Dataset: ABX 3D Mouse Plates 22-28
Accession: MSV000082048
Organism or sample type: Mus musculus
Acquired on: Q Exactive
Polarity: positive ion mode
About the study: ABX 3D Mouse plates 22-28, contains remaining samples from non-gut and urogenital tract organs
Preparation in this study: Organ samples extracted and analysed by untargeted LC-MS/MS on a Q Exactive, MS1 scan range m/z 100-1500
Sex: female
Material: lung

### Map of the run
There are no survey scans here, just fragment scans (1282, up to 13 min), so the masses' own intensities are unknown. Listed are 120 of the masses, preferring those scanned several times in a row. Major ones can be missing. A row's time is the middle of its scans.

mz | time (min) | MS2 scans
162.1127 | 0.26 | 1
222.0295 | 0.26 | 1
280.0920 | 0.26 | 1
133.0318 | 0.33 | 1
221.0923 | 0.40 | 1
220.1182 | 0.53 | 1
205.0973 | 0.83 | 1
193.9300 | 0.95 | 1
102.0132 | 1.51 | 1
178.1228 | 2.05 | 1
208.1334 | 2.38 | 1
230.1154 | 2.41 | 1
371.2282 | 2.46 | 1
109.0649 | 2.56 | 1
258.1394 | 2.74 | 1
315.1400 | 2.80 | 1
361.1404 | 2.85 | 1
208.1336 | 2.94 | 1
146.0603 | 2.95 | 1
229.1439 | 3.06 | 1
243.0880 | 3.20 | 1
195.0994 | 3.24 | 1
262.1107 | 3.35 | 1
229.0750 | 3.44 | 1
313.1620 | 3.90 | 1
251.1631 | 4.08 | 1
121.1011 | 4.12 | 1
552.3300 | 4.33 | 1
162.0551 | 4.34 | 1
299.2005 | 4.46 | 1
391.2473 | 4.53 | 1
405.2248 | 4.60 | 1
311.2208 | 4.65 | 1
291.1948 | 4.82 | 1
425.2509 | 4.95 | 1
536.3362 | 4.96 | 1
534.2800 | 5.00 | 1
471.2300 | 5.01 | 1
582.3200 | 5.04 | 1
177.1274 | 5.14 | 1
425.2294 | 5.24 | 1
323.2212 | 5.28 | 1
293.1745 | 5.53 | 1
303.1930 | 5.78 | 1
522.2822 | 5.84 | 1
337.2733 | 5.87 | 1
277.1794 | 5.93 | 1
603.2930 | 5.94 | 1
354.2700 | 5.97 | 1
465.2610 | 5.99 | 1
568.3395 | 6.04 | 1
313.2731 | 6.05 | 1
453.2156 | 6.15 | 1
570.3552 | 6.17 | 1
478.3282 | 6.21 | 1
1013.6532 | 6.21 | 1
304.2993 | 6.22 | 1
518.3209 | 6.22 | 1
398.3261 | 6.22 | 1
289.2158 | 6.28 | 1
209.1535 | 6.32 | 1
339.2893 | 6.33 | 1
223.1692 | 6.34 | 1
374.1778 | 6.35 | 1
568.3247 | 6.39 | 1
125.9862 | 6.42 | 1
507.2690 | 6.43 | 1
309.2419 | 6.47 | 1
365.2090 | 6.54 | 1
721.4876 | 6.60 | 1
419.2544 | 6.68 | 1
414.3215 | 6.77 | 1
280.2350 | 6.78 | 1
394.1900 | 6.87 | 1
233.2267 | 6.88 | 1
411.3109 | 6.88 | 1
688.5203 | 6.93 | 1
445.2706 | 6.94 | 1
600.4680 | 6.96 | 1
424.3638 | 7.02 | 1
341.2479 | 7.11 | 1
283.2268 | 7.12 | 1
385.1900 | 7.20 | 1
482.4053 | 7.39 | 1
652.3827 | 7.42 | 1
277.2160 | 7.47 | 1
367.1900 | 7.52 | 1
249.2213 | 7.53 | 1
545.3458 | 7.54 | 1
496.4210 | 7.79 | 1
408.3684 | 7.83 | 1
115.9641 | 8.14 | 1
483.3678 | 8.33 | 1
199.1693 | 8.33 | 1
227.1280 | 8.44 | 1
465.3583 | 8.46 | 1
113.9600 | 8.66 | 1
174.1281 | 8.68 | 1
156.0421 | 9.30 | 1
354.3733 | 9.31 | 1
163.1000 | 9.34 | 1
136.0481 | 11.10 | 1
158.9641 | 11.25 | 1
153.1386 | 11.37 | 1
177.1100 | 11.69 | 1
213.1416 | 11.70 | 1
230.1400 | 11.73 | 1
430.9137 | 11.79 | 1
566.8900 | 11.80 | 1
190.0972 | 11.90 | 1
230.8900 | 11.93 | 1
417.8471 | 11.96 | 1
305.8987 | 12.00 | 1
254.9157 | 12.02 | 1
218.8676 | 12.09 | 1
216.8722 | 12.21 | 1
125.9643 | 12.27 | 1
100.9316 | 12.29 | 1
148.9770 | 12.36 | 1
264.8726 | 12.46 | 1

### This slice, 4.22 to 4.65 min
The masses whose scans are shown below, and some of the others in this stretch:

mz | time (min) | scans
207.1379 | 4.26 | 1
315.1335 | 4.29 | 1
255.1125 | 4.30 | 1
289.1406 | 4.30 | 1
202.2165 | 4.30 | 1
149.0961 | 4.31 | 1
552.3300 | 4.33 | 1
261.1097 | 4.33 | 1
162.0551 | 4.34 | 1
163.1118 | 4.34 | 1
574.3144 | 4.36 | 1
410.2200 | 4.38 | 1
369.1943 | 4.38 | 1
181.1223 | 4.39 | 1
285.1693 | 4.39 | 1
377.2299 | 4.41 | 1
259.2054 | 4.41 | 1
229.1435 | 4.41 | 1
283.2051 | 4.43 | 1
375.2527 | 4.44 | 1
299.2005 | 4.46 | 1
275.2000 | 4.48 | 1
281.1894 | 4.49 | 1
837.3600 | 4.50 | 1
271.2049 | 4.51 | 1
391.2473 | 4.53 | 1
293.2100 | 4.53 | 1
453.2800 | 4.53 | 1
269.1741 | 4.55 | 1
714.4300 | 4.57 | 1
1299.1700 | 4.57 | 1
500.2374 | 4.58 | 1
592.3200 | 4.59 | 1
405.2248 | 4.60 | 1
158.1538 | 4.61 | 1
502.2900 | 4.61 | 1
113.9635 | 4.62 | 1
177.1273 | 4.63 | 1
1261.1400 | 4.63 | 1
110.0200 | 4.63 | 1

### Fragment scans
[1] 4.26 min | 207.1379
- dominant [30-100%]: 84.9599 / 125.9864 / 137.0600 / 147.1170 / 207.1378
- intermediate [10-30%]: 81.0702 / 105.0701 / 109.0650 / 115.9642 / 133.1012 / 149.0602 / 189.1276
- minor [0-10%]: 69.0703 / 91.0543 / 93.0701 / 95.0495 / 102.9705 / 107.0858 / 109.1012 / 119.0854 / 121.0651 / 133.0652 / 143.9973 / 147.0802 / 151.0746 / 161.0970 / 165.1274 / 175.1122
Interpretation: Composition C13H19O2+; not identified further.
Fragment ions: m/z 69.0703 C5H9+; m/z 81.0702 C6H9+; m/z 91.0543 C7H7+; m/z 93.0701 C7H9+; m/z 95.0495 C6H7O+; m/z 105.0701 C8H9+; m/z 107.0858 C8H11+; m/z 109.0650 C7H9O+; m/z 109.1012 C8H13+; m/z 119.0854 C9H11+; m/z 121.0651 C8H9O+; m/z 133.0652 C9H9O+; m/z 133.1012 C10H13+; m/z 137.0600 C8H9O2+; m/z 147.0802 C10H11O+; m/z 147.1170 C11H15+; m/z 149.0602 C9H9O2+; m/z 151.0746 C9H11O2+; m/z 161.0970 C11H13O+; m/z 165.1274 C11H17O+; m/z 175.1122 C12H15O+; m/z 189.1276 C13H17O+; m/z 207.1378 precursor
Candidates for C13H20O3 [M+H-H2O]+, with the chance of each: Methyl jasmonate, CCC=CCC1C(=O)CCC1CC(=O)OC 0.36; C=C(C)C1CC=C(C)C(O)(CC(=O)OC)C1 0.09; methyl 2-(2-hydroxy-2-adamantyl)acetate, COC(=O)CC1(O)C2CC3CC(C2)CC1C3 0.09; methyl 2-(5-hydroxy-2-adamantyl)acetate, COC(=O)CC1C2CC3CC1CC(O)(C3)C2 0.04; not listed 0.42

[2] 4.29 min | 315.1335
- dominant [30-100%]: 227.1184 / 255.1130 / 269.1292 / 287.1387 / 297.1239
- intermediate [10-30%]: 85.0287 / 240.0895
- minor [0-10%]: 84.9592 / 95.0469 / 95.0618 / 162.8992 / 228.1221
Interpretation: C17H19N2O4+; most likely C17H18N2O4 as [M+H]+. No structure assigned.
Fragment ions: m/z 85.0287 C4H5O2+; m/z 227.1184 C14H15N2O+; m/z 240.0895 C14H12N2O2+•; m/z 255.1130 C15H15N2O2+; m/z 269.1292 C16H17N2O2+; m/z 287.1387 C16H19N2O3+; m/z 297.1239 C17H17N2O3+

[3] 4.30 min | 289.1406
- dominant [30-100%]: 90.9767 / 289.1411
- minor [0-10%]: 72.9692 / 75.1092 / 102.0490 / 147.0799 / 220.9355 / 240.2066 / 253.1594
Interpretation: Ion formula probably C15H22NaO4+. A better scan would help confirm this.

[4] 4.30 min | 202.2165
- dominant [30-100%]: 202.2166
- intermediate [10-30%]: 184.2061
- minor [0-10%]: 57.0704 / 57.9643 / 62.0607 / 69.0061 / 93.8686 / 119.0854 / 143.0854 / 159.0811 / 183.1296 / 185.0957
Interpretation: Composition C12H28NO+; not identified further.

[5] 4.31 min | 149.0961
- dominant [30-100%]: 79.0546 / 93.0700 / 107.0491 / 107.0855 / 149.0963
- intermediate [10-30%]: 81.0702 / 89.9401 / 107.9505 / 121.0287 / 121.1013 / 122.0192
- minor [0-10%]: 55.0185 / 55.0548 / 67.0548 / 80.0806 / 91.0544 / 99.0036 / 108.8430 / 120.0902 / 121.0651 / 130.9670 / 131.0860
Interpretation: Composition C10H13O+; not identified further.
Fragment ions: m/z 55.0185 C3H3O+; m/z 55.0548 C4H7+; m/z 67.0548 C5H7+; m/z 79.0546 C6H7+; m/z 81.0702 C6H9+; m/z 91.0544 C7H7+; m/z 93.0700 C7H9+; m/z 107.0491 C7H7O+; m/z 107.0855 C8H11+; m/z 121.0651 C8H9O+; m/z 121.1013 C9H13+; m/z 131.0860 C10H11+; m/z 149.0963 precursor

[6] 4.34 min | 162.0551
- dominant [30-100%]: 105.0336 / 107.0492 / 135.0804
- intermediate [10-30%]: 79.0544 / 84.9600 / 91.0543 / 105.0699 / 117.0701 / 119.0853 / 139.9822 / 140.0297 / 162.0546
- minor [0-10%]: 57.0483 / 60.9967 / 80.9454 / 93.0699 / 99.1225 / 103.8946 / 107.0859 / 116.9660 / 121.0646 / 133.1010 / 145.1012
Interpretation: Composition C9H8NO2+; not identified further.
Fragment ions: m/z 79.0544 C6H7+; m/z 91.0543 C7H7+; m/z 105.0336 C7H5O+; m/z 107.0492 C7H7O+; m/z 162.0546 precursor

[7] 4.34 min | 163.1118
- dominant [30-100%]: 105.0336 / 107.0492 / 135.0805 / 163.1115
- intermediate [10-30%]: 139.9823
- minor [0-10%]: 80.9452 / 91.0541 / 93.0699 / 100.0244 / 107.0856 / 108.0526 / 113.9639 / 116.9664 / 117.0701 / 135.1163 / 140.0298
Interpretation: Composition C11H15O+; not identified further. Possibly formed in the source.
Fragment ions: m/z 105.0336 C7H5O+; m/z 107.0492 C7H7O+; m/z 107.0856 C8H11+; m/z 135.0805 C9H11O+; m/z 163.1115 precursor

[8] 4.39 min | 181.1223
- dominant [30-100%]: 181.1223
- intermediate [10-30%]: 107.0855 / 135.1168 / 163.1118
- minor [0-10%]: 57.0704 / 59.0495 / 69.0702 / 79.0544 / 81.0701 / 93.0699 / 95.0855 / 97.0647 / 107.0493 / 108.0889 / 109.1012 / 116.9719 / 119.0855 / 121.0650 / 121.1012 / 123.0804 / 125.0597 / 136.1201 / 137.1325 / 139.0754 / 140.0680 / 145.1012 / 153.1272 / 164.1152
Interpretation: Level 2: Dihydroactinidiolide | C11H16O2 | [M+H]+ | CC1(C)CCCC2(C)OC(=O)C=C12. Belongs to Organoheterocyclic compounds > Benzofurans.
Fragment ions: m/z 57.0704 C4H9+; m/z 59.0495 C3H7O+; m/z 69.0702 C5H9+; m/z 79.0544 C6H7+; m/z 81.0701 C6H9+; m/z 93.0699 C7H9+; m/z 95.0855 C7H11+; m/z 97.0647 C6H9O+; m/z 107.0493 C7H7O+; m/z 107.0855 C8H11+; m/z 109.1012 C8H13+; m/z 119.0855 C9H11+; m/z 121.0650 C8H9O+; m/z 121.1012 C9H13+; m/z 123.0804 C8H11O+; m/z 125.0597 C7H9O2+; m/z 135.1168 C10H15+; m/z 137.1325 C10H17+; m/z 139.0754 C8H11O2+; m/z 145.1012 C11H13+; m/z 153.1272 C10H17O+; m/z 163.1118 C11H15O+; m/z 181.1223 precursor

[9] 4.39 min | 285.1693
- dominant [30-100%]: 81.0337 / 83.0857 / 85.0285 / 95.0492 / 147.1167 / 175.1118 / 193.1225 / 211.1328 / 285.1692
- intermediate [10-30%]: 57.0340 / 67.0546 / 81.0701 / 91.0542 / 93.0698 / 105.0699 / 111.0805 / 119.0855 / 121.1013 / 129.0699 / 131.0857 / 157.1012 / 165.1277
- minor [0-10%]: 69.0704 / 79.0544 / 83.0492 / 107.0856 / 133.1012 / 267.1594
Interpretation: Composition C15H25O5+; not identified further. Class: Fatty Acyls.
Fragment ions: m/z 57.0340 C3H5O+; m/z 67.0546 C5H7+; m/z 69.0704 C5H9+; m/z 79.0544 C6H7+; m/z 81.0337 C5H5O+; m/z 81.0701 C6H9+; m/z 83.0492 C5H7O+; m/z 83.0857 C6H11+; m/z 85.0285 C4H5O2+; m/z 91.0542 C7H7+; m/z 93.0698 C7H9+; m/z 95.0492 C6H7O+; m/z 105.0699 C8H9+; m/z 107.0856 C8H11+; m/z 111.0805 C7H11O+; m/z 119.0855 C9H11+; m/z 121.1013 C9H13+; m/z 129.0699 C10H9+; m/z 131.0857 C10H11+; m/z 133.1012 C10H13+; m/z 147.1167 C11H15+; m/z 157.1012 C12H13+; m/z 165.1277 C11H17O+; m/z 175.1118 C12H15O+; m/z 193.1225 C12H17O2+; m/z 211.1328 C12H19O3+; m/z 267.1594 C15H23O4+; m/z 285.1692 precursor

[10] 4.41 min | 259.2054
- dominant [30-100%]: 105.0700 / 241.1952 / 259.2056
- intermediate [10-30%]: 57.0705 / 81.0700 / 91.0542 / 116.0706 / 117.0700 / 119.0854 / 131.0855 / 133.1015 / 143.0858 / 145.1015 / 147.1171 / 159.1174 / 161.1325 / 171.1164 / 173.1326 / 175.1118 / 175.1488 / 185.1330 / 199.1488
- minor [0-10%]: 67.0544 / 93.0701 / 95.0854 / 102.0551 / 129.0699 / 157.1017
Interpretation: Composition C18H27O+; not identified further. Class: Fatty Acyls.
Fragment ions: m/z 57.0705 C4H9+; m/z 67.0544 C5H7+; m/z 81.0700 C6H9+; m/z 91.0542 C7H7+; m/z 93.0701 C7H9+; m/z 95.0854 C7H11+; m/z 105.0700 C8H9+; m/z 117.0700 C9H9+; m/z 119.0854 C9H11+; m/z 129.0699 C10H9+; m/z 131.0855 C10H11+; m/z 133.1015 C10H13+; m/z 143.0858 C11H11+; m/z 145.1015 C11H13+; m/z 147.1171 C11H15+; m/z 157.1017 C12H13+; m/z 159.1174 C12H15+; m/z 161.1325 C12H17+; m/z 171.1164 C13H15+; m/z 173.1326 C13H17+; m/z 175.1118 C12H15O+; m/z 175.1488 C13H19+; m/z 185.1330 C14H17+; m/z 199.1488 C15H19+; m/z 241.1952 C18H25+; m/z 259.2056 precursor

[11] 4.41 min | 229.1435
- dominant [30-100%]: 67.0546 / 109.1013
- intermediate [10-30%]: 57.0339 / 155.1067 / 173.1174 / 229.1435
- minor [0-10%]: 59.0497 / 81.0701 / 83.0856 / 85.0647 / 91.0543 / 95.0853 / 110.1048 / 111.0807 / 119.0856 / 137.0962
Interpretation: C12H21O4+; most likely C12H20O4 as [M+H]+. No structure assigned.
Fragment ions: m/z 57.0339 C3H5O+; m/z 67.0546 C5H7+; m/z 81.0701 C6H9+; m/z 83.0856 C6H11+; m/z 91.0543 C7H7+; m/z 109.1013 C8H13+; m/z 111.0807 C7H11O+; m/z 119.0856 C9H11+; m/z 137.0962 C9H13O+; m/z 155.1067 C9H15O2+; m/z 173.1174 C9H17O3+; m/z 229.1435 precursor

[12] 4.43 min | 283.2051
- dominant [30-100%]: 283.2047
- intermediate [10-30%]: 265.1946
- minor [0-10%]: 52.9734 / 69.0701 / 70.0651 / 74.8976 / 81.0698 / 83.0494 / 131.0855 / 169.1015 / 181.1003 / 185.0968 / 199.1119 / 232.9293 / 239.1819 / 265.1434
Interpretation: Mass differences fit H2O to 265.1946. Small ions: 169.1015 C13H13+, 131.0855 C10H11+, 83.0494 C5H7O+, 81.0698 C6H9+, 70.0651 C4H8N+, 69.0701 C5H9+.

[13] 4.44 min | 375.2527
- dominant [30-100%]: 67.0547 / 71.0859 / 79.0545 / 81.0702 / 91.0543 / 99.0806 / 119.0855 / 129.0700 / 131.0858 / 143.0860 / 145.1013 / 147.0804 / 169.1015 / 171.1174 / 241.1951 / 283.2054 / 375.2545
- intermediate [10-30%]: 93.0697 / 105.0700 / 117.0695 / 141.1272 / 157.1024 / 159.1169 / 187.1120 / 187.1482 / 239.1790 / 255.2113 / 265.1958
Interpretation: Composition C23H35O4+; not identified further.
Fragment ions: m/z 67.0547 C5H7+; m/z 71.0859 C5H11+; m/z 79.0545 C6H7+; m/z 81.0702 C6H9+; m/z 91.0543 C7H7+; m/z 93.0697 C7H9+; m/z 99.0806 C6H11O+; m/z 105.0700 C8H9+; m/z 117.0695 C9H9+; m/z 119.0855 C9H11+; m/z 129.0700 C10H9+; m/z 131.0858 C10H11+; m/z 141.1272 C9H17O+; m/z 143.0860 C11H11+; m/z 145.1013 C11H13+; m/z 147.0804 C10H11O+; m/z 159.1169 C12H15+; m/z 169.1015 C13H13+; m/z 171.1174 C13H15+; m/z 187.1120 C13H15O+; m/z 187.1482 C14H19+; m/z 239.1790 C18H23+; m/z 241.1951 C18H25+; m/z 255.2113 C19H27+; m/z 265.1958 C20H25+; m/z 283.2054 C20H27O+; m/z 375.2545 precursor

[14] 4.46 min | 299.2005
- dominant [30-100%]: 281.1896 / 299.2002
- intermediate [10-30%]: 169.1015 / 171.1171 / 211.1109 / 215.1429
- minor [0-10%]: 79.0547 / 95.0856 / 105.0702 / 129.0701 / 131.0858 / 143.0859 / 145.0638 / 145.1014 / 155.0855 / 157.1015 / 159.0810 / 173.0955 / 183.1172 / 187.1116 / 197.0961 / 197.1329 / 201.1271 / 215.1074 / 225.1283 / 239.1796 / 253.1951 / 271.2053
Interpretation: Composition C20H27O2+; not identified further.
Fragment ions: m/z 79.0547 C6H7+; m/z 95.0856 C7H11+; m/z 105.0702 C8H9+; m/z 129.0701 C10H9+; m/z 131.0858 C10H11+; m/z 143.0859 C11H11+; m/z 145.1014 C11H13+; m/z 155.0855 C12H11+; m/z 157.1015 C12H13+; m/z 159.0810 C11H11O+; m/z 169.1015 C13H13+; m/z 171.1171 C13H15+; m/z 173.0955 C12H13O+; m/z 183.1172 C14H15+; m/z 187.1116 C13H15O+; m/z 197.0961 C14H13O+; m/z 197.1329 C15H17+; m/z 201.1271 C14H17O+; m/z 211.1109 C15H15O+; m/z 215.1074 C14H15O2+; m/z 215.1429 C15H19O+; m/z 225.1283 C16H17O+; m/z 239.1796 C18H23+; m/z 253.1951 C19H25+; m/z 271.2053 C19H27O+; m/z 281.1896 C20H25O+; m/z 299.2002 precursor

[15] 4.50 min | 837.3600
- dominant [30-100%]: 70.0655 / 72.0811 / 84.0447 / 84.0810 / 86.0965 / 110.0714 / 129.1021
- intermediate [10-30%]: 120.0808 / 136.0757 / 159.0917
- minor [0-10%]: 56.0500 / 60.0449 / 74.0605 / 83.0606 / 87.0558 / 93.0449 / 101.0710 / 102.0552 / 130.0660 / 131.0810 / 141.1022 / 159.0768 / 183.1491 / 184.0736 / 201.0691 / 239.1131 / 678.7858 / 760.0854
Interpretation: Small ions: 159.0917 C10H11N2+, 136.0757 C8H10NO+, 129.1021 C6H13N2O+, 120.0808 C8H10N+, 110.0714 C5H8N3+, 102.0552 C4H8NO2+, 86.0965 C5H12N+, 84.0810 C5H10N+, 84.0447 C4H6NO+, 74.0605 C3H8NO+, 72.0811 C4H10N+, 70.0655 C4H8N+, 60.0449 C2H6NO+, 56.0500 C3H6N+.

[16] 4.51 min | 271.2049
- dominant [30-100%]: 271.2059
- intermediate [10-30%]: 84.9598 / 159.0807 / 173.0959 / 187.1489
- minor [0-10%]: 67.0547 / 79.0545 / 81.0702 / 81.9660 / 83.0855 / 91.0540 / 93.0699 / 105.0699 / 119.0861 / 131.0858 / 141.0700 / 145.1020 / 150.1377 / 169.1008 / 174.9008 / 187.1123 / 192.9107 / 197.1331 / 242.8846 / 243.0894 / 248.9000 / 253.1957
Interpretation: Ion formula probably C19H27O+.
Fragment ions: m/z 67.0547 C5H7+; m/z 79.0545 C6H7+; m/z 81.0702 C6H9+; m/z 83.0855 C6H11+; m/z 91.0540 C7H7+; m/z 93.0699 C7H9+; m/z 105.0699 C8H9+; m/z 119.0861 C9H11+; m/z 131.0858 C10H11+; m/z 141.0700 C11H9+; m/z 145.1020 C11H13+; m/z 159.0807 C11H11O+; m/z 169.1008 C13H13+; m/z 173.0959 C12H13O+; m/z 187.1123 C13H15O+; m/z 187.1489 C14H19+; m/z 197.1331 C15H17+; m/z 253.1957 C19H25+; m/z 271.2059 precursor

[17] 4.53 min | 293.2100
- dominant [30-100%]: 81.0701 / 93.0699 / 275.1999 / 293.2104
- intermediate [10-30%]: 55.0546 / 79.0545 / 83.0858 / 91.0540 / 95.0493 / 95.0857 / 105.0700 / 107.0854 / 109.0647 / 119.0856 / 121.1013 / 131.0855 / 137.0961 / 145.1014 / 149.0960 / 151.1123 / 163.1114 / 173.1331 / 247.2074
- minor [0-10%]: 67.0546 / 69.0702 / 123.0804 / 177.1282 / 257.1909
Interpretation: Ion formula probably C18H29O3+. A better scan would help confirm this.
Fragment ions: m/z 55.0546 C4H7+; m/z 67.0546 C5H7+; m/z 69.0702 C5H9+; m/z 79.0545 C6H7+; m/z 81.0701 C6H9+; m/z 83.0858 C6H11+; m/z 91.0540 C7H7+; m/z 93.0699 C7H9+; m/z 95.0493 C6H7O+; m/z 95.0857 C7H11+; m/z 105.0700 C8H9+; m/z 107.0854 C8H11+; m/z 109.0647 C7H9O+; m/z 119.0856 C9H11+; m/z 121.1013 C9H13+; m/z 123.0804 C8H11O+; m/z 131.0855 C10H11+; m/z 137.0961 C9H13O+; m/z 145.1014 C11H13+; m/z 149.0960 C10H13O+; m/z 151.1123 C10H15O+; m/z 163.1114 C11H15O+; m/z 173.1331 C13H17+; m/z 177.1282 C12H17O+; m/z 257.1909 C18H25O+; m/z 275.1999 C18H27O2+; m/z 293.2104 precursor

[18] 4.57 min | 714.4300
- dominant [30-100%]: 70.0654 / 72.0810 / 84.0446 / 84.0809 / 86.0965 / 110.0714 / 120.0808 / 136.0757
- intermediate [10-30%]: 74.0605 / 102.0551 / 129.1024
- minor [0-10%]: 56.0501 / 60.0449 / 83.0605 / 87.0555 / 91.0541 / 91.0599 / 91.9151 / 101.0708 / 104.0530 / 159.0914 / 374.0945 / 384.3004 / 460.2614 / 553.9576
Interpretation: Small ions: 159.0914 C10H11N2+, 136.0757 C8H10NO+, 129.1024 C6H13N2O+, 120.0808 C8H10N+, 110.0714 C5H8N3+, 102.0551 C4H8NO2+, 101.0708 C4H9N2O+, 87.0555 C3H7N2O+, 86.0965 C5H12N+, 84.0809 C5H10N+, 84.0446 C4H6NO+, 83.0605 C4H7N2+, 74.0605 C3H8NO+, 72.0810 C4H10N+, 70.0654 C4H8N+, 60.0449 C2H6NO+, 56.0501 C3H6N+.

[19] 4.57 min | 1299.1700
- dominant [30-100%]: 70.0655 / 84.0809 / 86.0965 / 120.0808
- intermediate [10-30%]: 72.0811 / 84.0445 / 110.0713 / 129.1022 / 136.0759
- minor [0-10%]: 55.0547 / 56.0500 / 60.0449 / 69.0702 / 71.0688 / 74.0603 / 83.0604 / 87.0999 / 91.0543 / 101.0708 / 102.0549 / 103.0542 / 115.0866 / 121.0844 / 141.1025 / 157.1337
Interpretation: Small ions: 136.0759 C8H10NO+, 129.1022 C6H13N2O+, 120.0808 C8H10N+, 110.0713 C5H8N3+, 102.0549 C4H8NO2+, 101.0708 C4H9N2O+, 86.0965 C5H12N+, 84.0809 C5H10N+, 84.0445 C4H6NO+, 72.0811 C4H10N+, 70.0655 C4H8N+, 69.0702 C5H9+, 56.0500 C3H6N+, 55.0547 C4H7+.

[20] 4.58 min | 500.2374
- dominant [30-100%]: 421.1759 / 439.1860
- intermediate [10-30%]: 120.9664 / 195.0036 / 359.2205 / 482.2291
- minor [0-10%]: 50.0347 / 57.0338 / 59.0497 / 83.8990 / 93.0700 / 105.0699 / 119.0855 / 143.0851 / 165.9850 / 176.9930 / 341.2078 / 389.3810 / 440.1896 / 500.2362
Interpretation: Formula candidates: C26H34N3O7+ 0.13. Small ions: 59.0497 C3H7O+.

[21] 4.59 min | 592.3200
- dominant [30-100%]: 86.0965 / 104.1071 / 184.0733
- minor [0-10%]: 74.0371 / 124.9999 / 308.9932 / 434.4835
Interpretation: Formula candidates: C26H52NNaO10P+ 0.16. Small ions: 104.1071 C5H14NO+, 86.0965 C5H12N+.

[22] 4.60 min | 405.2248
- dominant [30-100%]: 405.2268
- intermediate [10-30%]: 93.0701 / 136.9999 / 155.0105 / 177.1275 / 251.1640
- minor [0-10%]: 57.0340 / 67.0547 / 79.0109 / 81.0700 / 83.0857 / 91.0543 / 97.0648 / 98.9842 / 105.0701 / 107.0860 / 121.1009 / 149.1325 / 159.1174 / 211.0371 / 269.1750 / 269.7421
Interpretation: Formula candidates: C21H34NaO6+ 0.20. Small ions: 159.1174 C12H15+, 149.1325 C11H17+, 121.1009 C9H13+, 107.0860 C8H11+, 105.0701 C8H9+, 97.0648 C6H9O+, 93.0701 C7H9+, 91.0543 C7H7+, 83.0857 C6H11+, 81.0700 C6H9+, 67.0547 C5H7+, 57.0340 C3H5O+.

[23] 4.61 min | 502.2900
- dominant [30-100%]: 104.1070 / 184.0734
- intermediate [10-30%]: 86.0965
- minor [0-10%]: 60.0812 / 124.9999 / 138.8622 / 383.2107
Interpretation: Ion formula probably C25H45NO7P+.
Fragment ions: m/z 60.0812 C3H10N+; m/z 86.0965 C5H12N+; m/z 104.1070 C5H14NO+; m/z 124.9999 C2H6O4P+; m/z 184.0734 C5H15NO4P+

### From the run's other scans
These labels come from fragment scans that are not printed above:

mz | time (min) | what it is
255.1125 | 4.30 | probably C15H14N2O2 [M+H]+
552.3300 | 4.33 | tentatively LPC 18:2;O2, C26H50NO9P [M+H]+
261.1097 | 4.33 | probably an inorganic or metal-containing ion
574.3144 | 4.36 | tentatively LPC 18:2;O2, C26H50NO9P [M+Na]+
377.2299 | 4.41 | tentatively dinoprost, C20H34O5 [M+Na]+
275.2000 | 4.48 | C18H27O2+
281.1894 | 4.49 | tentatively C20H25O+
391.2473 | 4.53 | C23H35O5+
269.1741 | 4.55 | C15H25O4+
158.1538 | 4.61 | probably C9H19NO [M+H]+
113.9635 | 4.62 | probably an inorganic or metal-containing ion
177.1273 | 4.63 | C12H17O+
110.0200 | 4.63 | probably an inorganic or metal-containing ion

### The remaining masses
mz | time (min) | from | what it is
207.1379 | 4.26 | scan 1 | C13H19O2+
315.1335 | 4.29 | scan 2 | probably C17H18N2O4 [M+H]+
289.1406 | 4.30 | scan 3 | tentatively C15H22NaO4+
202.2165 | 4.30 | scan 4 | probably C12H28NO+
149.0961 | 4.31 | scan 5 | C10H13O+
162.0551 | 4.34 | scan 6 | C9H8NO2+
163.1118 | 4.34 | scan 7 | C11H15O+
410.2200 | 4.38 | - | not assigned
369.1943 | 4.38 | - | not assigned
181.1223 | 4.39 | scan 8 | putatively Dihydroactinidiolide, C11H16O2 [M+H]+
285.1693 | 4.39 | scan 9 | C15H25O5+
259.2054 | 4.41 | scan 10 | C18H27O+
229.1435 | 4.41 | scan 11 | probably C12H20O4 [M+H]+
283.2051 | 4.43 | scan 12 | not assigned
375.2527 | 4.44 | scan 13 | C23H35O4+
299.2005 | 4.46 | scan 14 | C20H27O2+
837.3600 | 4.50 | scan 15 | not assigned
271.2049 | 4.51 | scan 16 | tentatively C19H27O+
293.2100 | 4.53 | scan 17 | tentatively C18H29O3+
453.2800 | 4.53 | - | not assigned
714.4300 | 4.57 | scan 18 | not assigned
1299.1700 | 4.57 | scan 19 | not assigned
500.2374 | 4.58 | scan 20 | not assigned
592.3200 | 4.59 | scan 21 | not assigned
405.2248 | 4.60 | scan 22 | not assigned
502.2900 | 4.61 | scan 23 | tentatively C25H45NO7P+
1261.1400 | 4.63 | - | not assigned